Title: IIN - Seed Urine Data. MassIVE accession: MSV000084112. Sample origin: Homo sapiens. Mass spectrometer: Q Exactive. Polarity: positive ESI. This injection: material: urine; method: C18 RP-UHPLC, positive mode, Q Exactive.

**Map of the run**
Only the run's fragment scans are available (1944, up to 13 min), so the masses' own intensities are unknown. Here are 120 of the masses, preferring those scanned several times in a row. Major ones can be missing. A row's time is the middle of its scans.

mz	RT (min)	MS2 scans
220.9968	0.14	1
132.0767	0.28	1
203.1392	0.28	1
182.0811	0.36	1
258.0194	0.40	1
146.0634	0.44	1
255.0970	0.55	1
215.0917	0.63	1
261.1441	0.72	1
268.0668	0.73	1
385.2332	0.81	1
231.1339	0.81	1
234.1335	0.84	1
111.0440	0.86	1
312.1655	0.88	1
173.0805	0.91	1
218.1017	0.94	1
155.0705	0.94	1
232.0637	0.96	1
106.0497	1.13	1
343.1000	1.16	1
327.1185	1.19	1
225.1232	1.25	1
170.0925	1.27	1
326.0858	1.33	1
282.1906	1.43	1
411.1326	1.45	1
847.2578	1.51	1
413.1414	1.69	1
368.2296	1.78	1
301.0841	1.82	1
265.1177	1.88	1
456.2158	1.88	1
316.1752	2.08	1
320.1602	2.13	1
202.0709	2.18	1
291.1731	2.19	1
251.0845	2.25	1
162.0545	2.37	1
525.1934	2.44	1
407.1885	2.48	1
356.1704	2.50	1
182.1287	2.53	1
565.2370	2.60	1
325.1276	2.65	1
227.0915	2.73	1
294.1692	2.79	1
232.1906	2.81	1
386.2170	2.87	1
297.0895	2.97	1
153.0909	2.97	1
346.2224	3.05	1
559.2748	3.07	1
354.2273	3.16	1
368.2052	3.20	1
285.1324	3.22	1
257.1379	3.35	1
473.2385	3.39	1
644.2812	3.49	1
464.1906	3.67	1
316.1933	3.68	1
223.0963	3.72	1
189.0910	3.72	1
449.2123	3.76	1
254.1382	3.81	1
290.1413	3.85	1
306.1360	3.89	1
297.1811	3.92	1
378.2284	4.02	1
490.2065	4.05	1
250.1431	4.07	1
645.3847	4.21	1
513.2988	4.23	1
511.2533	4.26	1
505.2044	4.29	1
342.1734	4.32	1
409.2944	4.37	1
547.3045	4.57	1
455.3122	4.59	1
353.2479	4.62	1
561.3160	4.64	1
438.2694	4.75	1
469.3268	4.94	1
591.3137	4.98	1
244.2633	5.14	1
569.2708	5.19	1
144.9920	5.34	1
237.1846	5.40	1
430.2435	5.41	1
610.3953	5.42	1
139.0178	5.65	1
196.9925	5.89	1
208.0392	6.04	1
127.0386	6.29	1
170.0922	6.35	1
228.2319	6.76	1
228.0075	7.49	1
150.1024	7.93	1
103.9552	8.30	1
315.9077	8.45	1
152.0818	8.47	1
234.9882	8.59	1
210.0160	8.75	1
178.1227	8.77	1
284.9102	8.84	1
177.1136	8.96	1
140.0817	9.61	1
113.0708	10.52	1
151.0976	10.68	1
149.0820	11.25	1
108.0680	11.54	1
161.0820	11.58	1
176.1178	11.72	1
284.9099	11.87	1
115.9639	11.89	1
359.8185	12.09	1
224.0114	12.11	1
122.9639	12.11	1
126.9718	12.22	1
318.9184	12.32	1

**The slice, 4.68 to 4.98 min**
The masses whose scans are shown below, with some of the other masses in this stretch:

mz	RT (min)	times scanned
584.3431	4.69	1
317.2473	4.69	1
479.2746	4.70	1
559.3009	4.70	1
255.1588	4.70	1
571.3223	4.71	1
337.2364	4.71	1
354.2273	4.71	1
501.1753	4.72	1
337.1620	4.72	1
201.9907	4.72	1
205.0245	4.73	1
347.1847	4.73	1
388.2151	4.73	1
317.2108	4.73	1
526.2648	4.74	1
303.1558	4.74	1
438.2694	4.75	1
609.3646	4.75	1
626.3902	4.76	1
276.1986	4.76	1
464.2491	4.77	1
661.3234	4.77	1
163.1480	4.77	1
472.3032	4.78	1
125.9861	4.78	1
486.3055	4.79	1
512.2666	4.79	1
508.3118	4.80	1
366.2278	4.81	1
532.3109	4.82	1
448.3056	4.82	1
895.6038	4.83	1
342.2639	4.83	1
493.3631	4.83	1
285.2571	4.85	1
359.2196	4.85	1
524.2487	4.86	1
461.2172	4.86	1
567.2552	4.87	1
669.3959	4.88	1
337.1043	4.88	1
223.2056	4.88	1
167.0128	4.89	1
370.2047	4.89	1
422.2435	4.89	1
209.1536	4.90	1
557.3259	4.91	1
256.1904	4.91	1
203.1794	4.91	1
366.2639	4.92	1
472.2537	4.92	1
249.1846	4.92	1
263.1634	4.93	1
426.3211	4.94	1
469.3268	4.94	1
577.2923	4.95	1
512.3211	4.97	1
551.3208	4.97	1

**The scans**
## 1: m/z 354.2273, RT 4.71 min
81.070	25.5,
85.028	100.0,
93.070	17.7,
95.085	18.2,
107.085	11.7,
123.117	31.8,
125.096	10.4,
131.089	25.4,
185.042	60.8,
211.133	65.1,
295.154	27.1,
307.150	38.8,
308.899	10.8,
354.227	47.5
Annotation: Losses from the precursor: C3H9N to 295.154. Best ion formula, uncertain: C19H32NO5+.

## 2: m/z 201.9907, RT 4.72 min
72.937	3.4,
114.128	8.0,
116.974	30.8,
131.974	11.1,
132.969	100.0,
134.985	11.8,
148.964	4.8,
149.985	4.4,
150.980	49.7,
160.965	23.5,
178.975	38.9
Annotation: Likely inorganic or metal-containing ion.

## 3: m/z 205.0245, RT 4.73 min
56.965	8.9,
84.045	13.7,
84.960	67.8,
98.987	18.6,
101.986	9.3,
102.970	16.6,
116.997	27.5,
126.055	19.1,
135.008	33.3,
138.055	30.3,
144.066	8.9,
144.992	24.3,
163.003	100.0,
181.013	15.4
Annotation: Likely calcium adduct ion: CaC3H9N4O4+.

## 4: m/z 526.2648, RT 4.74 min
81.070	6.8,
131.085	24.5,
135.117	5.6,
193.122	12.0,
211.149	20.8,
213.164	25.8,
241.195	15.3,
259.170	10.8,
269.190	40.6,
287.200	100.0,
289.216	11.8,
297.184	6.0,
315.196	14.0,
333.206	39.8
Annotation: Ion C26H40NO10+, likely [M+NH4]+ of C26H36O10; structure open.

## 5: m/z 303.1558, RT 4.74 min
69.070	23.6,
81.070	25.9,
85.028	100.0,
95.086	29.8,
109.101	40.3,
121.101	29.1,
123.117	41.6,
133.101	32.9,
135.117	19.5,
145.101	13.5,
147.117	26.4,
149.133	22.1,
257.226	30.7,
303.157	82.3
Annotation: Best ion formula, uncertain: C16H24NaO4+.

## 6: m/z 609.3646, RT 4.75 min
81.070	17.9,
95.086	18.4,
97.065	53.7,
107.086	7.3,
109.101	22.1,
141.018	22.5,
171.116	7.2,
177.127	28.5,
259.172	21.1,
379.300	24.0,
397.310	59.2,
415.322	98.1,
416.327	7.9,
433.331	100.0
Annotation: Losses from the precursor: C6H8O6 to 433.331. Ion C33H53O10+, likely [M+H]+ of C33H52O10; structure open.

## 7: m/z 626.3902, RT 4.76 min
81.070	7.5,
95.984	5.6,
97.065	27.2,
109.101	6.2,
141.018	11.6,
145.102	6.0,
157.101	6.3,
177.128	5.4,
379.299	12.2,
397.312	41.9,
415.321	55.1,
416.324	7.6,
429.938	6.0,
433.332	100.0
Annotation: Comes out with scan 6, and the two masses fit one molecule, C33H52O10, as [M+H]+ there and [M+NH4]+ here. The ion is then C33H56NO10+.

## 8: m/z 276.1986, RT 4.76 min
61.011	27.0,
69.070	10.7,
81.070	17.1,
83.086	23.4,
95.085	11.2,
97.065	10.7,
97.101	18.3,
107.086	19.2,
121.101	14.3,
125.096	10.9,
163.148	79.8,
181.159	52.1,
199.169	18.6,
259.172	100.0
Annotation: Losses from the precursor: NH3 to 259.172. Fragments with one fitting formula: 97.101 C7H13+, 83.086 C6H11+, 69.070 C5H9+. Ranked ion formulas (unconfirmed): C14H30NO2S+ 0.88. Top candidate: [M+H]+ of C14H29NO2S.

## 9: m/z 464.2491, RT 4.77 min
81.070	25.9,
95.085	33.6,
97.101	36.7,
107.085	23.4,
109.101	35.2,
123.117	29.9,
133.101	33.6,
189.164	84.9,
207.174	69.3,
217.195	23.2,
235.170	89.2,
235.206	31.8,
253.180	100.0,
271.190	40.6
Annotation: Ion C21H38NO10+, likely [M+NH4]+ of C21H34O10; structure open.

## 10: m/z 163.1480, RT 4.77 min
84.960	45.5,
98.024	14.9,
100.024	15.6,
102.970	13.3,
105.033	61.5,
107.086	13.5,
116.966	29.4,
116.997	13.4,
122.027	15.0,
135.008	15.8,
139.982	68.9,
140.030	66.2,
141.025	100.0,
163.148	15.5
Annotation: Losses from the precursor: C4H8 to 107.086. Ion formula C12H19+; adduct and structure open. Possibly formed in the source. Much of the strong signal is not assigned to this ion.

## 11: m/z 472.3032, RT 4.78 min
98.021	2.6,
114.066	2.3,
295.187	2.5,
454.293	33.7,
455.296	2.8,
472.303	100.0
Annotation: Losses from the precursor: H2O to 454.293. [M+Na]+ of C26H43NO5; probably Glycoursodeoxycholic acid, CC(CCC(=O)NCC(=O)O)C1CCC2C3C(O)CC4CC(O)CCC4(C)C3CCC12C or a near isomer.
Chance of each structure for C26H43NO5 [M+Na]+: Glycoursodeoxycholic acid, CC(CCC(=O)NCC(=O)O)C1CCC2C3C(O)CC4CC(O)CCC4(C)C3CCC12C: 22%; Glycohyodeoxycholic acid, CC(CCC(=O)NCC(=O)O)C1CCC2C3CC(O)C4CC(O)CCC4(C)C3CCC12C: 7%; glycodeoxycholic acid, CC(CCC(=O)NCC(=O)O)C1CCC2C3CCC4CC(O)CCC4(C)C3CC(O)C12C: 6%; other: 65%

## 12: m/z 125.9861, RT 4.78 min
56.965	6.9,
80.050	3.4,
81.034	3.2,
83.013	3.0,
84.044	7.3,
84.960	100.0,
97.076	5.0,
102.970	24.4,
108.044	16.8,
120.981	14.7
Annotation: Likely calcium adduct ion: CaC3H4NO2+.

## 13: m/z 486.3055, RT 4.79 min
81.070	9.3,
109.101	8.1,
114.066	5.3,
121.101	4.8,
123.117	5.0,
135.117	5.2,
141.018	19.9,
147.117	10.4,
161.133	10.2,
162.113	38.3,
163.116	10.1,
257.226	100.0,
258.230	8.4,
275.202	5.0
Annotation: Best ion formula, uncertain: C25H44NO8+. This spectrum alone may not be enough to confirm it.

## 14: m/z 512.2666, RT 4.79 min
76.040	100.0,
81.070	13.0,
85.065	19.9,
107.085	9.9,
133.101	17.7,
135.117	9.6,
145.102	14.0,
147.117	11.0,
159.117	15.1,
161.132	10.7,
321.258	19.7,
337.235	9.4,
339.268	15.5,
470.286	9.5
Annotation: Ion C26H42NO7S+, likely [M+H]+ of C26H41NO7S; structure open. Class: Steroids and steroid derivatives.
Chance of each structure: CC(CCC(=O)NCC(=O)O)C1CCC2C3CC=C4CC(OS(=O)(=O)O)CCC4(C)C3CCC12C as [M+H]+: 27%; CC(CCC(=O)NCC(=O)O)C1CCC2C3C(O)CC4CC(OS(=O)(=O)O)CCC4(C)C3CCC12C as [M+H-H2O]+: 5%; other: 68%

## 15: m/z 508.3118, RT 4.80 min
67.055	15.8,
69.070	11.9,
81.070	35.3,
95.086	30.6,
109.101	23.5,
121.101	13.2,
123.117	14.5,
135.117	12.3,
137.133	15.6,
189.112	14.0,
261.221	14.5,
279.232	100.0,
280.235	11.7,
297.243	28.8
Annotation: Ion C24H46NO10+, likely [M+NH4]+ of C24H42O10; structure open. Class: Fatty Acyls.
Chance of each structure for C24H42O10 [M+NH4]+: 12-Hydroxy-13-O-glucuronoside-octadec-9Z-enoate, CCCCCC(O)C(CC=CCCCCCCCC(=O)O)OC1OC(C(=O)O)C(O)C(O)C1O: 11%; 12-O-Glucuronoside-13-hydroxyoctadec-9Z-enoate, CCCCCC(OC1OC(C(=O)O)C(O)C(O)C1O)C(O)CC=CCCCCCCCC(=O)O: 11%; 9-Hydroxy-10-O-glucuronoside-12Z-octadecenoate, CCCCCC=CCC(OC1OC(C(=O)O)C(O)C(O)C1O)C(O)CCCCCCCC(=O)O: 6%; 10-Hydroxy-octadec-12Z-enoate-9-glucuronide, CCCCCC=CCC(O)C(CCCCCCCC(=O)O)OC1OC(C(=O)O)C(O)C(O)C1O: 4%; other: 68%

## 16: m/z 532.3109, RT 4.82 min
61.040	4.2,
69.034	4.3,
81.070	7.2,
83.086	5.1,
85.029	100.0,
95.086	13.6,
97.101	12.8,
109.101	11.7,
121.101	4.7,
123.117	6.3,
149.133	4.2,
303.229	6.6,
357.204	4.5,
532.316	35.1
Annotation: Best ion formula, uncertain: C26H46NO10+. Another ion of the same compound would help confirm this.

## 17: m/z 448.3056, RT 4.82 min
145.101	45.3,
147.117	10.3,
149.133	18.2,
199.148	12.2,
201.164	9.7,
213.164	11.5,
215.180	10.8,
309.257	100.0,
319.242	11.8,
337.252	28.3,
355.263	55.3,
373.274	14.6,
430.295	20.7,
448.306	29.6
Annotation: Ion formula C26H42NO5+; adduct and structure open. Class: Steroids and steroid derivatives.

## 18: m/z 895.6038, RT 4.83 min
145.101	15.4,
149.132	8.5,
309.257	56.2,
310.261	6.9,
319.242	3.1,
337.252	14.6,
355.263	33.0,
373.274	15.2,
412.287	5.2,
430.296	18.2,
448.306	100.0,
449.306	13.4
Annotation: Best ion formula, uncertain: C52H83N2O10+.

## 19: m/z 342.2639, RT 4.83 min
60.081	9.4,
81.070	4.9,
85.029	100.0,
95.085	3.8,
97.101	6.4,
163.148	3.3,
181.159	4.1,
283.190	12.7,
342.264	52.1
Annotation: CAR 12:1, C19H35NO4, [M+H]+; acylcarnitine by its class-specific fragments.

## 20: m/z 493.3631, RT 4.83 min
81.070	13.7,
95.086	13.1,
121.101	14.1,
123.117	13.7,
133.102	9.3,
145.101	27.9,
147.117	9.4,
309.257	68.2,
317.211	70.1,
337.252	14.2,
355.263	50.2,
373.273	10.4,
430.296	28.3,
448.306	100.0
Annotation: Losses from the precursor: C2H7N to 448.306. Ion C28H49N2O5+, likely [M+NH4]+ of C28H45NO5; structure open.

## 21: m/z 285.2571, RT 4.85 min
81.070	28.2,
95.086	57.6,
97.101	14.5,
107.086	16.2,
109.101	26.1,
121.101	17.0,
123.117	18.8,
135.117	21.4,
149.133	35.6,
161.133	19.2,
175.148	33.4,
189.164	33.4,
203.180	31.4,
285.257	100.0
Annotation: Ion formula C21H33+; adduct and structure open. Class: Steroids and steroid derivatives.
Chance of each structure: pregnanediol, CC(O)C1CCC2C3CCC4CC(O)CCC4(C)C3CCC12C as [M+H-2H2O]+: 46%; 5alpha-pregnene-3beta-ol, C=CC1CCC2C3CCC4CC(O)CCC4(C)C3CCC12C as [M+H-H2O]+: 4%; other: 50%

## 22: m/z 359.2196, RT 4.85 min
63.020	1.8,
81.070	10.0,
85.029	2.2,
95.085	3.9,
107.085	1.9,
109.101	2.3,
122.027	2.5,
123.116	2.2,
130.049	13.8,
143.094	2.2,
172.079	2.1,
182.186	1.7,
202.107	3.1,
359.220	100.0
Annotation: Ion formula C20H32NaO4+; adduct and structure open. Another ion of the same compound would help confirm this.

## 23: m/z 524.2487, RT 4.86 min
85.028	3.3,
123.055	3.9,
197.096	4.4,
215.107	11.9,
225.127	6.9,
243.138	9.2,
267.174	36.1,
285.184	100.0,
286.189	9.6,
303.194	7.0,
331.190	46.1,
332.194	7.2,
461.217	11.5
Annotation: Ion C26H38NO10+, likely [M+NH4]+ of C26H34O10; structure open.

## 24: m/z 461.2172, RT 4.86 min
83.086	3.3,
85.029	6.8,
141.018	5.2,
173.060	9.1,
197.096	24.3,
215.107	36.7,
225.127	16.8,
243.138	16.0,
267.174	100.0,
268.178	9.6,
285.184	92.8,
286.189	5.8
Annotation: Losses from the precursor: C6H8O6 to 285.184. Ion C25H33O8+, likely [M+H]+ of C25H32O8; structure open.

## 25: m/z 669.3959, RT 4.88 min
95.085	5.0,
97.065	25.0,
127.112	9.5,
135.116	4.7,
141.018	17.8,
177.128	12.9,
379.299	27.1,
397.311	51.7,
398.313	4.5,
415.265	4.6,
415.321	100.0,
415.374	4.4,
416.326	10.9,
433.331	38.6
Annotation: Fragments with one fitting formula: 97.065 C6H9O+. Ranked ion formulas (unconfirmed): C34H57N2O11+ 0.16.

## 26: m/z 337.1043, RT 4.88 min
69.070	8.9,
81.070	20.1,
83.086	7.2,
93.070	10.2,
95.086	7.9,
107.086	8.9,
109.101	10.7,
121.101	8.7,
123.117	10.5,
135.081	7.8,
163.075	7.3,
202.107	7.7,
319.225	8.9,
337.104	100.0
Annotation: Best ion formula, uncertain: C18H18NaO5+.

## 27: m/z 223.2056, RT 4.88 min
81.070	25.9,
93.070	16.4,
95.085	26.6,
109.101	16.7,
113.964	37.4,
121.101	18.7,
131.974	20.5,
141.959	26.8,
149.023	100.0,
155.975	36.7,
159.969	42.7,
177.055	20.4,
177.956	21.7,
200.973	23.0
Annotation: Ion C15H27O+, likely [M+H]+ of C15H26O; structure open. Much of the strong signal is not assigned to this ion.

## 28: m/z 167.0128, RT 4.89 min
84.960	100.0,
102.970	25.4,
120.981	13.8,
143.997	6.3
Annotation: Likely inorganic or metal-containing ion.

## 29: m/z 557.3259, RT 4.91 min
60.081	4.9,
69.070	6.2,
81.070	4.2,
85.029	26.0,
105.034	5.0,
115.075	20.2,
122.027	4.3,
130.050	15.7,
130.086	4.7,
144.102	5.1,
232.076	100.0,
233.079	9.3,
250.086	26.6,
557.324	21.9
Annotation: Fragments with one fitting formula: 130.050 C5H8NO3+, 115.075 C6H11O2+, 85.029 C4H5O2+, 69.070 C5H9+. Possible markers: 85.029 (the acylcarnitine marker).

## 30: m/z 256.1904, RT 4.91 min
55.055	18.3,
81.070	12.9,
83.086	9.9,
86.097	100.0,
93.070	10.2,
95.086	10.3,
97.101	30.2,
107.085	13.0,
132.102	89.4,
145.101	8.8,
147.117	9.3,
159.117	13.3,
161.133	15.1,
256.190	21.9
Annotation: Ion C14H26NO3+, likely [M+H]+ of C14H25NO3; structure open. Class: Carboxylic acids and derivatives.

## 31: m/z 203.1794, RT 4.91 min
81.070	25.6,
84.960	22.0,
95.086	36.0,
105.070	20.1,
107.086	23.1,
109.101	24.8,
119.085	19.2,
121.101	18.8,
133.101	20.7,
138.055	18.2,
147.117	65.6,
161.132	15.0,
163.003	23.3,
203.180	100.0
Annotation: Ion formula C15H23+; adduct and structure open.

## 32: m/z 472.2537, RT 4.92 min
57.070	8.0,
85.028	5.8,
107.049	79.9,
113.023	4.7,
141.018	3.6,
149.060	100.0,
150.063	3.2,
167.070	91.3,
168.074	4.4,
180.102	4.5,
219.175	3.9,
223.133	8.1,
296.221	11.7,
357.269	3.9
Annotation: Ion C23H38NO9+, likely [M+NH4]+ of C23H34O9; structure open.
Chance of each structure for C23H34O9 [M+NH4]+: CC(C)(C)c1cc(CCC(=O)OC2OC(C(=O)O)C(O)C(O)C2O)cc(C(C)(C)C)c1O (in silico): 19%; other: 81%

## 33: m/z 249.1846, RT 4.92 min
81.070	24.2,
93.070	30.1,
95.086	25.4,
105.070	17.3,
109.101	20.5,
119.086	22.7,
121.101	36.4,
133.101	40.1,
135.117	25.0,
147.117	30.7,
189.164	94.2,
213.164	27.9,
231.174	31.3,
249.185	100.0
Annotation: Ion formula C16H25O2+; adduct and structure open.

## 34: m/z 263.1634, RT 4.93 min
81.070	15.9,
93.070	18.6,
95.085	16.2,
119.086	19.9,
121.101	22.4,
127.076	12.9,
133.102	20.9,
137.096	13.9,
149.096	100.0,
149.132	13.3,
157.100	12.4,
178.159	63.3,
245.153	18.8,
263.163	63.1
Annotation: Losses from the precursor: H2O to 245.153. Best ion formula, uncertain: C16H23O3+.

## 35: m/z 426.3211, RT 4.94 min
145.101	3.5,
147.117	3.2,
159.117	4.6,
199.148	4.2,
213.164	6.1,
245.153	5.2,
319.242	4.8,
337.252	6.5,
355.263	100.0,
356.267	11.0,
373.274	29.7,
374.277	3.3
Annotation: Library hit: cholic acid; C24H40O5; [M+NH4]+; CC(CCC(=O)O)C1CCC2C3C(O)CC4CC(O)CCC4(C)C3CC(O)C12C. Isomers are not excluded.

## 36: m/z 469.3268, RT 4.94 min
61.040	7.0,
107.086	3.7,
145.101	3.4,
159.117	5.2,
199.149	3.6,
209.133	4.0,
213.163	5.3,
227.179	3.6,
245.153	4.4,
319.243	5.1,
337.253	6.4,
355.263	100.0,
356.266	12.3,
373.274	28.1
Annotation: Ion C25H45N2O6+, likely [M+NH4]+ of C25H41NO6; structure open.
Chance of each structure for C25H41NO6 [M+NH4]+: CC(CCC(=O)O)C1CCC2C3C(O)CC4CC(OC(N)=O)CCC4(C)C3CC(O)C12C (in silico): 22%; other: 78%

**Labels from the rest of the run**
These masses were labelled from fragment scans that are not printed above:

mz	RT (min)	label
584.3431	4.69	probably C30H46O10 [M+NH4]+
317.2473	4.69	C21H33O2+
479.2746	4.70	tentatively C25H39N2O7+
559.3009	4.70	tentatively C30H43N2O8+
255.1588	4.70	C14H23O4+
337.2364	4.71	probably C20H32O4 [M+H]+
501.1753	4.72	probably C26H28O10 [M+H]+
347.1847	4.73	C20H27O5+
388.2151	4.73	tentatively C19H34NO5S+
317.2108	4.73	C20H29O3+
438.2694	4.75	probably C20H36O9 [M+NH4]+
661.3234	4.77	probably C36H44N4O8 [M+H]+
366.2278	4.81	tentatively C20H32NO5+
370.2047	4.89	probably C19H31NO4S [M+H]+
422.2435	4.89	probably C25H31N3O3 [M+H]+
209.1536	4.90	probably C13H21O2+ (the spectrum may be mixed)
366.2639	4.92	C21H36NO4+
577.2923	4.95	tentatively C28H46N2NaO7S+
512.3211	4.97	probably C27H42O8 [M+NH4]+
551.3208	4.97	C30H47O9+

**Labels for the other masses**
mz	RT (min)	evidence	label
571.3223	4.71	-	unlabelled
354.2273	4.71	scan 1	tentatively C19H32NO5+
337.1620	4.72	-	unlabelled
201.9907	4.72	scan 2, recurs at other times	probably an inorganic or metal-containing ion (perhaps background, or a peak's tail)
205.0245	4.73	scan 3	probably a calcium adduct ion
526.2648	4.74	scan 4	probably C26H36O10 [M+NH4]+
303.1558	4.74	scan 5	tentatively C16H24NaO4+
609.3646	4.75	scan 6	probably C33H52O10 [M+H]+
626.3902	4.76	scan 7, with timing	probably [M+NH4]+ of the molecule that gives 609.3646 (C33H52O10)
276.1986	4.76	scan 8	unlabelled
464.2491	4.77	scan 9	probably C21H34O10 [M+NH4]+
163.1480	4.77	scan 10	probably C12H19+ (the spectrum may be mixed)
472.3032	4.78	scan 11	likely Glycoursodeoxycholic acid or an isomer, C26H43NO5 [M+Na]+
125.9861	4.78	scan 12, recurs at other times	probably a calcium adduct ion (perhaps background, or a peak's tail)
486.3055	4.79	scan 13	tentatively C25H44NO8+
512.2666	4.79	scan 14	probably C26H41NO7S [M+H]+
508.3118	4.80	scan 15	probably C24H42O10 [M+NH4]+
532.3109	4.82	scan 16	tentatively C26H46NO10+
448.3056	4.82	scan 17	C26H42NO5+
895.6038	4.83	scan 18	tentatively C52H83N2O10+
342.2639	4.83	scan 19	CAR 12:1, C19H35NO4 [M+H]+
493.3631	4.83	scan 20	probably C28H45NO5 [M+NH4]+
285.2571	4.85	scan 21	C21H33+
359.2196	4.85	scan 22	probably C20H32NaO4+
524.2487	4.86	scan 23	probably C26H34O10 [M+NH4]+
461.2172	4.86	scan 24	probably C25H32O8 [M+H]+
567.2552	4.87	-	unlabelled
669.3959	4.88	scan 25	unlabelled
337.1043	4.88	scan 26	tentatively C18H18NaO5+
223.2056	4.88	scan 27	probably C15H26O [M+H]+ (the spectrum may be mixed)
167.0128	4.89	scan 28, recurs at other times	probably an inorganic or metal-containing ion (perhaps background, or a peak's tail)
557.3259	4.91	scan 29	unlabelled
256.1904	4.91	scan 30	probably C14H25NO3 [M+H]+
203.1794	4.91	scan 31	C15H23+
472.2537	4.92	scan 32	probably C23H34O9 [M+NH4]+
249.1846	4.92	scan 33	C16H25O2+
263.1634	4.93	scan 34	tentatively C16H23O3+
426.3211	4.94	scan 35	putatively cholic acid, C24H40O5 [M+NH4]+
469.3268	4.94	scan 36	probably C25H41NO6 [M+NH4]+

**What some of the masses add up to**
- At 4.75 min, 2 masses probably come from one molecule, C33H52O10: 609.3646 [M+H]+ and 626.3902 [M+NH4]+.